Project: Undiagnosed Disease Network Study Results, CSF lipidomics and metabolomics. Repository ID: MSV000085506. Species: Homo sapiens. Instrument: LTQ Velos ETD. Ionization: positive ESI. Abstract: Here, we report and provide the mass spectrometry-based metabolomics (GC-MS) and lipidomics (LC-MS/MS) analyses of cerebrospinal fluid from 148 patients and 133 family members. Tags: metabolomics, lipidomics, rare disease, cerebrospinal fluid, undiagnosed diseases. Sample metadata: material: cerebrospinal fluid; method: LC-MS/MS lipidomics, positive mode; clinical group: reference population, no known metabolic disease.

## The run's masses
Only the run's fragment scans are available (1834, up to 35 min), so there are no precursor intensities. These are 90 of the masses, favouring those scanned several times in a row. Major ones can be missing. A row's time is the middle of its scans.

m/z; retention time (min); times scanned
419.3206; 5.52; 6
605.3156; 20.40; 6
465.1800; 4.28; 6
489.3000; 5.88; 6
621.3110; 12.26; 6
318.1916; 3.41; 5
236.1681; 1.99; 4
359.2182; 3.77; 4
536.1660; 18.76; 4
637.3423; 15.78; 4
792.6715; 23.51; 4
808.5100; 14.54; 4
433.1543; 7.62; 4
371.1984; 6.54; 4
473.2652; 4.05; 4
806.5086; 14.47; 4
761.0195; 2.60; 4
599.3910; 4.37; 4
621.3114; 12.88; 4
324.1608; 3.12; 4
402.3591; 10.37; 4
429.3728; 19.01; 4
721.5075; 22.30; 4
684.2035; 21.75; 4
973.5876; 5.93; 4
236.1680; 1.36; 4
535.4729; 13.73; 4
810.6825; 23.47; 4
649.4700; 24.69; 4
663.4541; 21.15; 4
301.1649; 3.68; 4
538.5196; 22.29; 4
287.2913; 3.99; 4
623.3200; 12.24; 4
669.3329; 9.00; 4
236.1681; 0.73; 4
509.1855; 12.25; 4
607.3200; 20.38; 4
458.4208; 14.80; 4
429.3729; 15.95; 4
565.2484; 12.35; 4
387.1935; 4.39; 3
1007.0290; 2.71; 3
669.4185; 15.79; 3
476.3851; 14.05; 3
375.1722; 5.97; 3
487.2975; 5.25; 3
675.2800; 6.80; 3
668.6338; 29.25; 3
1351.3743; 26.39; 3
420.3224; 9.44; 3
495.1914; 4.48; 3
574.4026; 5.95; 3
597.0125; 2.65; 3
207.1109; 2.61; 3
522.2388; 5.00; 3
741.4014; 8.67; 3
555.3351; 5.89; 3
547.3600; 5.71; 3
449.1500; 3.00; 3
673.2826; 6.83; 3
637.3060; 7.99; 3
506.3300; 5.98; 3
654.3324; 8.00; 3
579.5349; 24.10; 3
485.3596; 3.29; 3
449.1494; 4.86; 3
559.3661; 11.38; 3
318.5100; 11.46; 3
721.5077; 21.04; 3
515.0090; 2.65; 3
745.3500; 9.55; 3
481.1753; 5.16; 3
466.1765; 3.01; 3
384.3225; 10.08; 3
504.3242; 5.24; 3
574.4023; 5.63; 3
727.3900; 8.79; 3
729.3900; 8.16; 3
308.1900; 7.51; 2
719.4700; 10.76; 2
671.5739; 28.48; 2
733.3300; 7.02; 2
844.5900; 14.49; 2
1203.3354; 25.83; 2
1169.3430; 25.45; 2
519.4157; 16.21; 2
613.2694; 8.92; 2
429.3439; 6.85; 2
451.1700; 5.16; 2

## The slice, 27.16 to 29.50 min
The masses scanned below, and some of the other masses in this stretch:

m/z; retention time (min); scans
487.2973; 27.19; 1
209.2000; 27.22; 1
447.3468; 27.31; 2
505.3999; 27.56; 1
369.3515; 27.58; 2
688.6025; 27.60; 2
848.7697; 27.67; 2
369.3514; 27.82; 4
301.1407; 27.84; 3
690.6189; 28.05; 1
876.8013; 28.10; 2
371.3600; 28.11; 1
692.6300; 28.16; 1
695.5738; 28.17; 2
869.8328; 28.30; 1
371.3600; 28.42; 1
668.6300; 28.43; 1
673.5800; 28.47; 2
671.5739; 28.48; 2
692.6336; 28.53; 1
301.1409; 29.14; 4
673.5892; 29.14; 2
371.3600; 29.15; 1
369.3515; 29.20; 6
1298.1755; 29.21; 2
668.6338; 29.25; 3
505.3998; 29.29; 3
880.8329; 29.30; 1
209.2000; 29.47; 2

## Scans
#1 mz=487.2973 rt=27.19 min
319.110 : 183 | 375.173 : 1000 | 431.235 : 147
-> [M+H]+ of C29H43O4P; best candidate, uncertain: CC(C)(C)c1cc2c(c(C(C)(C)C)c1)OP(=O)(O)Oc1c(cc(C(C)(C)C)cc1C(C)(C)C)C2. Confidence 0.54.
Assigned peaks:
319.110 = C17H20O4P+ (C12H24 lost)
375.173 = C21H28O4P+ (C8H16 lost)
431.235 = C25H36O4P+ (C4H8 lost)
Chance of each structure for C29H43O4P [M+H]+:
CC(C)(C)c1cc2c(c(C(C)(C)C)c1)OP(=O)(O)Oc1c(cc(C(C)(C)C)cc1C(C)(C)C)C2: 54%
CC(C)(C)c1ccc2c(C(C)(C)C)c1Cc1c(C(C)(C)C)ccc(c1C(C)(C)C)OP(=O)(O)O2: 4%
COP1(=O)Oc2c(cc(C(C)(C)C)cc2C(C)(C)C)-c2cc(C(C)(C)C)cc(C(C)(C)C)c2O1: 4%
CC(C)(C)c1cc2c(c(C(C)(C)C)c1)Cc1c(cc(C(C)(C)C)cc1C(C)(C)C)OP(=O)(O)O2: 4%
none of these: 34%

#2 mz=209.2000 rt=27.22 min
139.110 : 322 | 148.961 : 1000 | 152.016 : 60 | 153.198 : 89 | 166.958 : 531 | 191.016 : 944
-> Reads as siloxane background ion. This scan alone may not settle the call. Confidence 0.88.

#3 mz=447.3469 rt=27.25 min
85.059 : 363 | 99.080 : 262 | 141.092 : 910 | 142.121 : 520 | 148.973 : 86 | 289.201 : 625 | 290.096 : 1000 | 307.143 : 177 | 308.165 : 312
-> Best ion formula, uncertain: C28H47O4+. Much of the strong signal is not assigned to this ion.

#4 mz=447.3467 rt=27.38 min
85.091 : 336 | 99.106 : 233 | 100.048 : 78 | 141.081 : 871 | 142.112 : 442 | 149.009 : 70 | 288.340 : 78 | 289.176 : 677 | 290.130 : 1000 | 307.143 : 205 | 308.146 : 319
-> Best ion formula, uncertain: C28H47O4+. This scan alone may not settle the call. Much of the strong signal is not assigned to this ion.

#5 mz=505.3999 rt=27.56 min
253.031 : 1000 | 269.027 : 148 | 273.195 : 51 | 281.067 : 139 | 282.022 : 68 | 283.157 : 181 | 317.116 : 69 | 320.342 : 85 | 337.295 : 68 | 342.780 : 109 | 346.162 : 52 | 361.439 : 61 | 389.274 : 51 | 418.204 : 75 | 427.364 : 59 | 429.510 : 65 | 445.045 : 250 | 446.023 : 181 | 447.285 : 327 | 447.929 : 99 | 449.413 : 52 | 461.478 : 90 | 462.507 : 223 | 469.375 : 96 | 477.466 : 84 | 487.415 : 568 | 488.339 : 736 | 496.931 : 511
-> Best ion formula, uncertain: C30H53N2O4+. This scan alone may not settle the call.

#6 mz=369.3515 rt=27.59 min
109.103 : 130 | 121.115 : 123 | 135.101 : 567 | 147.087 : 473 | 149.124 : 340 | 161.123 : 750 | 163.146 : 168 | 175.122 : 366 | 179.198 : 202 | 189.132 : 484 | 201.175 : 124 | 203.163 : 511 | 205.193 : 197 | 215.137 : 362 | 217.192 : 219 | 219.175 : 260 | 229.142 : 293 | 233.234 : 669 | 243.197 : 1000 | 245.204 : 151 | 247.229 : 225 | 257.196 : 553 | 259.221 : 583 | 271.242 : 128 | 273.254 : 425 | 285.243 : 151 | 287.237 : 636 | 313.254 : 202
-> The ion is C27H45+. This scan alone may not settle the call. Much of the strong signal is not assigned to this ion.

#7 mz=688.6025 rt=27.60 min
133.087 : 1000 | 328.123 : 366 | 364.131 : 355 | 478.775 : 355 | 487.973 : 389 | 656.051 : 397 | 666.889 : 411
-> Best ion formula, uncertain: C47H78NO2+. This scan alone may not settle the call.

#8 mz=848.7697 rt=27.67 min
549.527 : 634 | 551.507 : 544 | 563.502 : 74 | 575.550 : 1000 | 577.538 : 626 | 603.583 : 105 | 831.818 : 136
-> Best ion formula, uncertain: C53H102NO6+. This scan alone may not settle the call.

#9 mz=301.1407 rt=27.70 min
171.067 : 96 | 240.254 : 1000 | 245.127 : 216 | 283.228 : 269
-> Best ion formula, uncertain: C16H22NaO4+. This scan alone may not settle the call.

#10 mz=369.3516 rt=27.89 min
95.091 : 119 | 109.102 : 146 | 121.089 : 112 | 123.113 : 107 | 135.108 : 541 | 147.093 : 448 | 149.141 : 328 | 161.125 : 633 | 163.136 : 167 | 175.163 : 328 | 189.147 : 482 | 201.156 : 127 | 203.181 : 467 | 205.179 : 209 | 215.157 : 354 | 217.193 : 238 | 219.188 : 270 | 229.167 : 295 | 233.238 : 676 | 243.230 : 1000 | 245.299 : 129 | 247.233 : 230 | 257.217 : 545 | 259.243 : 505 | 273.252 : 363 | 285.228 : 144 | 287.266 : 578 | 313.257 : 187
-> The ion is C27H45+. This scan alone may not settle the call. Much of the strong signal is not assigned to this ion.

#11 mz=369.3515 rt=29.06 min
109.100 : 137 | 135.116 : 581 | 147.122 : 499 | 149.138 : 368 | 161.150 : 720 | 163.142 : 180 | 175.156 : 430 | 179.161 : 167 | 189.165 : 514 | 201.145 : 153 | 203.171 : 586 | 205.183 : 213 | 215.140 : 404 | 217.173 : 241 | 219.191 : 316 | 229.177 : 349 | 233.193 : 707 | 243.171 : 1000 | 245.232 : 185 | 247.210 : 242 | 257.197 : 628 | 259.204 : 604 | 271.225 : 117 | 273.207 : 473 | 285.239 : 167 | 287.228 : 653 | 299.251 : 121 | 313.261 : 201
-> Best ion formula, uncertain: C27H45+. This scan alone may not settle the call. Much of the strong signal is not assigned to this ion.

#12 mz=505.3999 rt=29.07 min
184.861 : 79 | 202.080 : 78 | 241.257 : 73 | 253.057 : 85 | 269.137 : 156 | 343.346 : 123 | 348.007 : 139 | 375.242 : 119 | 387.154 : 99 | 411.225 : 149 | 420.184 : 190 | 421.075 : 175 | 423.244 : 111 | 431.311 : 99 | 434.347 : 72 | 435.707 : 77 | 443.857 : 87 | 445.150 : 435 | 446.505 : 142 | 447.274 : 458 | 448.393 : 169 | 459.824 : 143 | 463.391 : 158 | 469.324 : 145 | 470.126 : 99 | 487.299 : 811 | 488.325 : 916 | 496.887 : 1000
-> Best ion formula, uncertain: C30H53N2O4+. This scan alone may not settle the call. Much of the strong signal is not assigned to this ion.

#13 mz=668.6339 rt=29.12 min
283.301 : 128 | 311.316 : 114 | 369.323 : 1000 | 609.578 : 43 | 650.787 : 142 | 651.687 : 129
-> The ion is C45H82NO2+. This scan alone may not settle the call.

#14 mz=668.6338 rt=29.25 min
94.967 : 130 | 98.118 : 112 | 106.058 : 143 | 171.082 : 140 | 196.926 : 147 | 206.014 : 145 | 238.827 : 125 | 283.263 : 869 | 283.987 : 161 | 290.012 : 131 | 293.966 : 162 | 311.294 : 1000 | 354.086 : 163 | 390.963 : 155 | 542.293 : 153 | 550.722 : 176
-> Tentatively the lipid CE 18:1 (C45H78O2, [M+NH4]+).

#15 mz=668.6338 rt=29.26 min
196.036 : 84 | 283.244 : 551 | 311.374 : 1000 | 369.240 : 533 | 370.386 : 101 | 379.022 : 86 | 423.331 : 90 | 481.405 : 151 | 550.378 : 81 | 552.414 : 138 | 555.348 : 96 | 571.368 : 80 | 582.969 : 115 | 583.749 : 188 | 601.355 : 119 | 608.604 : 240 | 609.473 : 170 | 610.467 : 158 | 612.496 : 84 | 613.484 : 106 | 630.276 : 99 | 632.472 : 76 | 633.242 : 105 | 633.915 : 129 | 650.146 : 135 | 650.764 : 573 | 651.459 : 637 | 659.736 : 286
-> Best ion formula, uncertain: C45H82NO2+. This scan alone may not settle the call.

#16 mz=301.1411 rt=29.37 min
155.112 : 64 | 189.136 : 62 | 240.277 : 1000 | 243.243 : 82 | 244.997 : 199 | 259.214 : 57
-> The ion is C16H22NaO4+. Another ion of the same compound would help confirm this.

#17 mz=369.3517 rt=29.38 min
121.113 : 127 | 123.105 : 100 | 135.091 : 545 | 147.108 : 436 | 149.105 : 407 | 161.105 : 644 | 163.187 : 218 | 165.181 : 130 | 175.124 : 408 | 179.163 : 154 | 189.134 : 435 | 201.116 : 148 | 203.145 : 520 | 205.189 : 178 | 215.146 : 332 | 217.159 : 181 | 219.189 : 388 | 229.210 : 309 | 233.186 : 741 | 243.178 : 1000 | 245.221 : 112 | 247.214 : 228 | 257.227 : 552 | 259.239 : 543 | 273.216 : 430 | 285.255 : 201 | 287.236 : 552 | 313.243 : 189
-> The ion is C27H45+. This scan alone may not settle the call. Much of the strong signal is not assigned to this ion.

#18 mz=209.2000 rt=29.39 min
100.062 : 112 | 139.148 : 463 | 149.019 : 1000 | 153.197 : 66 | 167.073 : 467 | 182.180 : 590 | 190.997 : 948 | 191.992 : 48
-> Reads as siloxane background ion. This scan alone may not settle the call. Confidence 0.87.

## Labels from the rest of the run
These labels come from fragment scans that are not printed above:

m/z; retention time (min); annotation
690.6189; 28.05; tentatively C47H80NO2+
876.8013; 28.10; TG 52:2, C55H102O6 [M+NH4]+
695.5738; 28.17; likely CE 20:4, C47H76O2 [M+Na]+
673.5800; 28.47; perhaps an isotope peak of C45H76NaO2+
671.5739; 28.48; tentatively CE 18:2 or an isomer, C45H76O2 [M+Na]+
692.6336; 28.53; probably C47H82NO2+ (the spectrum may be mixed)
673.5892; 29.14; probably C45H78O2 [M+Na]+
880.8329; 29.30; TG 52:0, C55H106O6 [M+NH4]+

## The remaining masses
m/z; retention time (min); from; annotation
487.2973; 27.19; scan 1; tentatively CC(C)(C)c1cc2c(c(C(C)(C)C)c1)OP(=O)(O)Oc1c(cc(C(C)(C)C)cc1C(C)(C)C)C2, C29H43O4P [M+H]+, usually a lab contaminant
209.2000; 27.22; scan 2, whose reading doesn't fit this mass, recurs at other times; unlabelled (perhaps background, or a peak's tail)
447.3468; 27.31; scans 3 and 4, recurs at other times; tentatively C28H47O4+ (the spectrum may be mixed) (perhaps background, or a peak's tail)
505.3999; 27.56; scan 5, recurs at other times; tentatively C30H53N2O4+ (perhaps background, or a peak's tail)
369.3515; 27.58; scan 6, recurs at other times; probably C27H45+ (the spectrum may be mixed) (perhaps background, or a peak's tail)
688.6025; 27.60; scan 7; tentatively C47H78NO2+
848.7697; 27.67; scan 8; tentatively C53H102NO6+
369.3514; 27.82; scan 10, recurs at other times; probably C27H45+ (the spectrum may be mixed) (perhaps background, or a peak's tail)
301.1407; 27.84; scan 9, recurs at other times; tentatively C16H22NaO4+ (perhaps background, or a peak's tail)
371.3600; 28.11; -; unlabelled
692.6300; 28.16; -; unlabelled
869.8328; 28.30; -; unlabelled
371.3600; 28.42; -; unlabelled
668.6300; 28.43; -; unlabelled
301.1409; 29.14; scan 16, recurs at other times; probably C16H22NaO4+ (perhaps background, or a peak's tail)
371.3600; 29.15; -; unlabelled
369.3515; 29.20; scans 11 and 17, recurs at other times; tentatively C27H45+ (the spectrum may be mixed) (perhaps background, or a peak's tail)
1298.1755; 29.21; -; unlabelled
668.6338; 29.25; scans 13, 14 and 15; tentatively CE 18:1, C45H78O2 [M+NH4]+
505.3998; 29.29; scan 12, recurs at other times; tentatively C30H53N2O4+ (the spectrum may be mixed) (perhaps background, or a peak's tail)
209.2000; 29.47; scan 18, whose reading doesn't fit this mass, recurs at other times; unlabelled (perhaps background, or a peak's tail)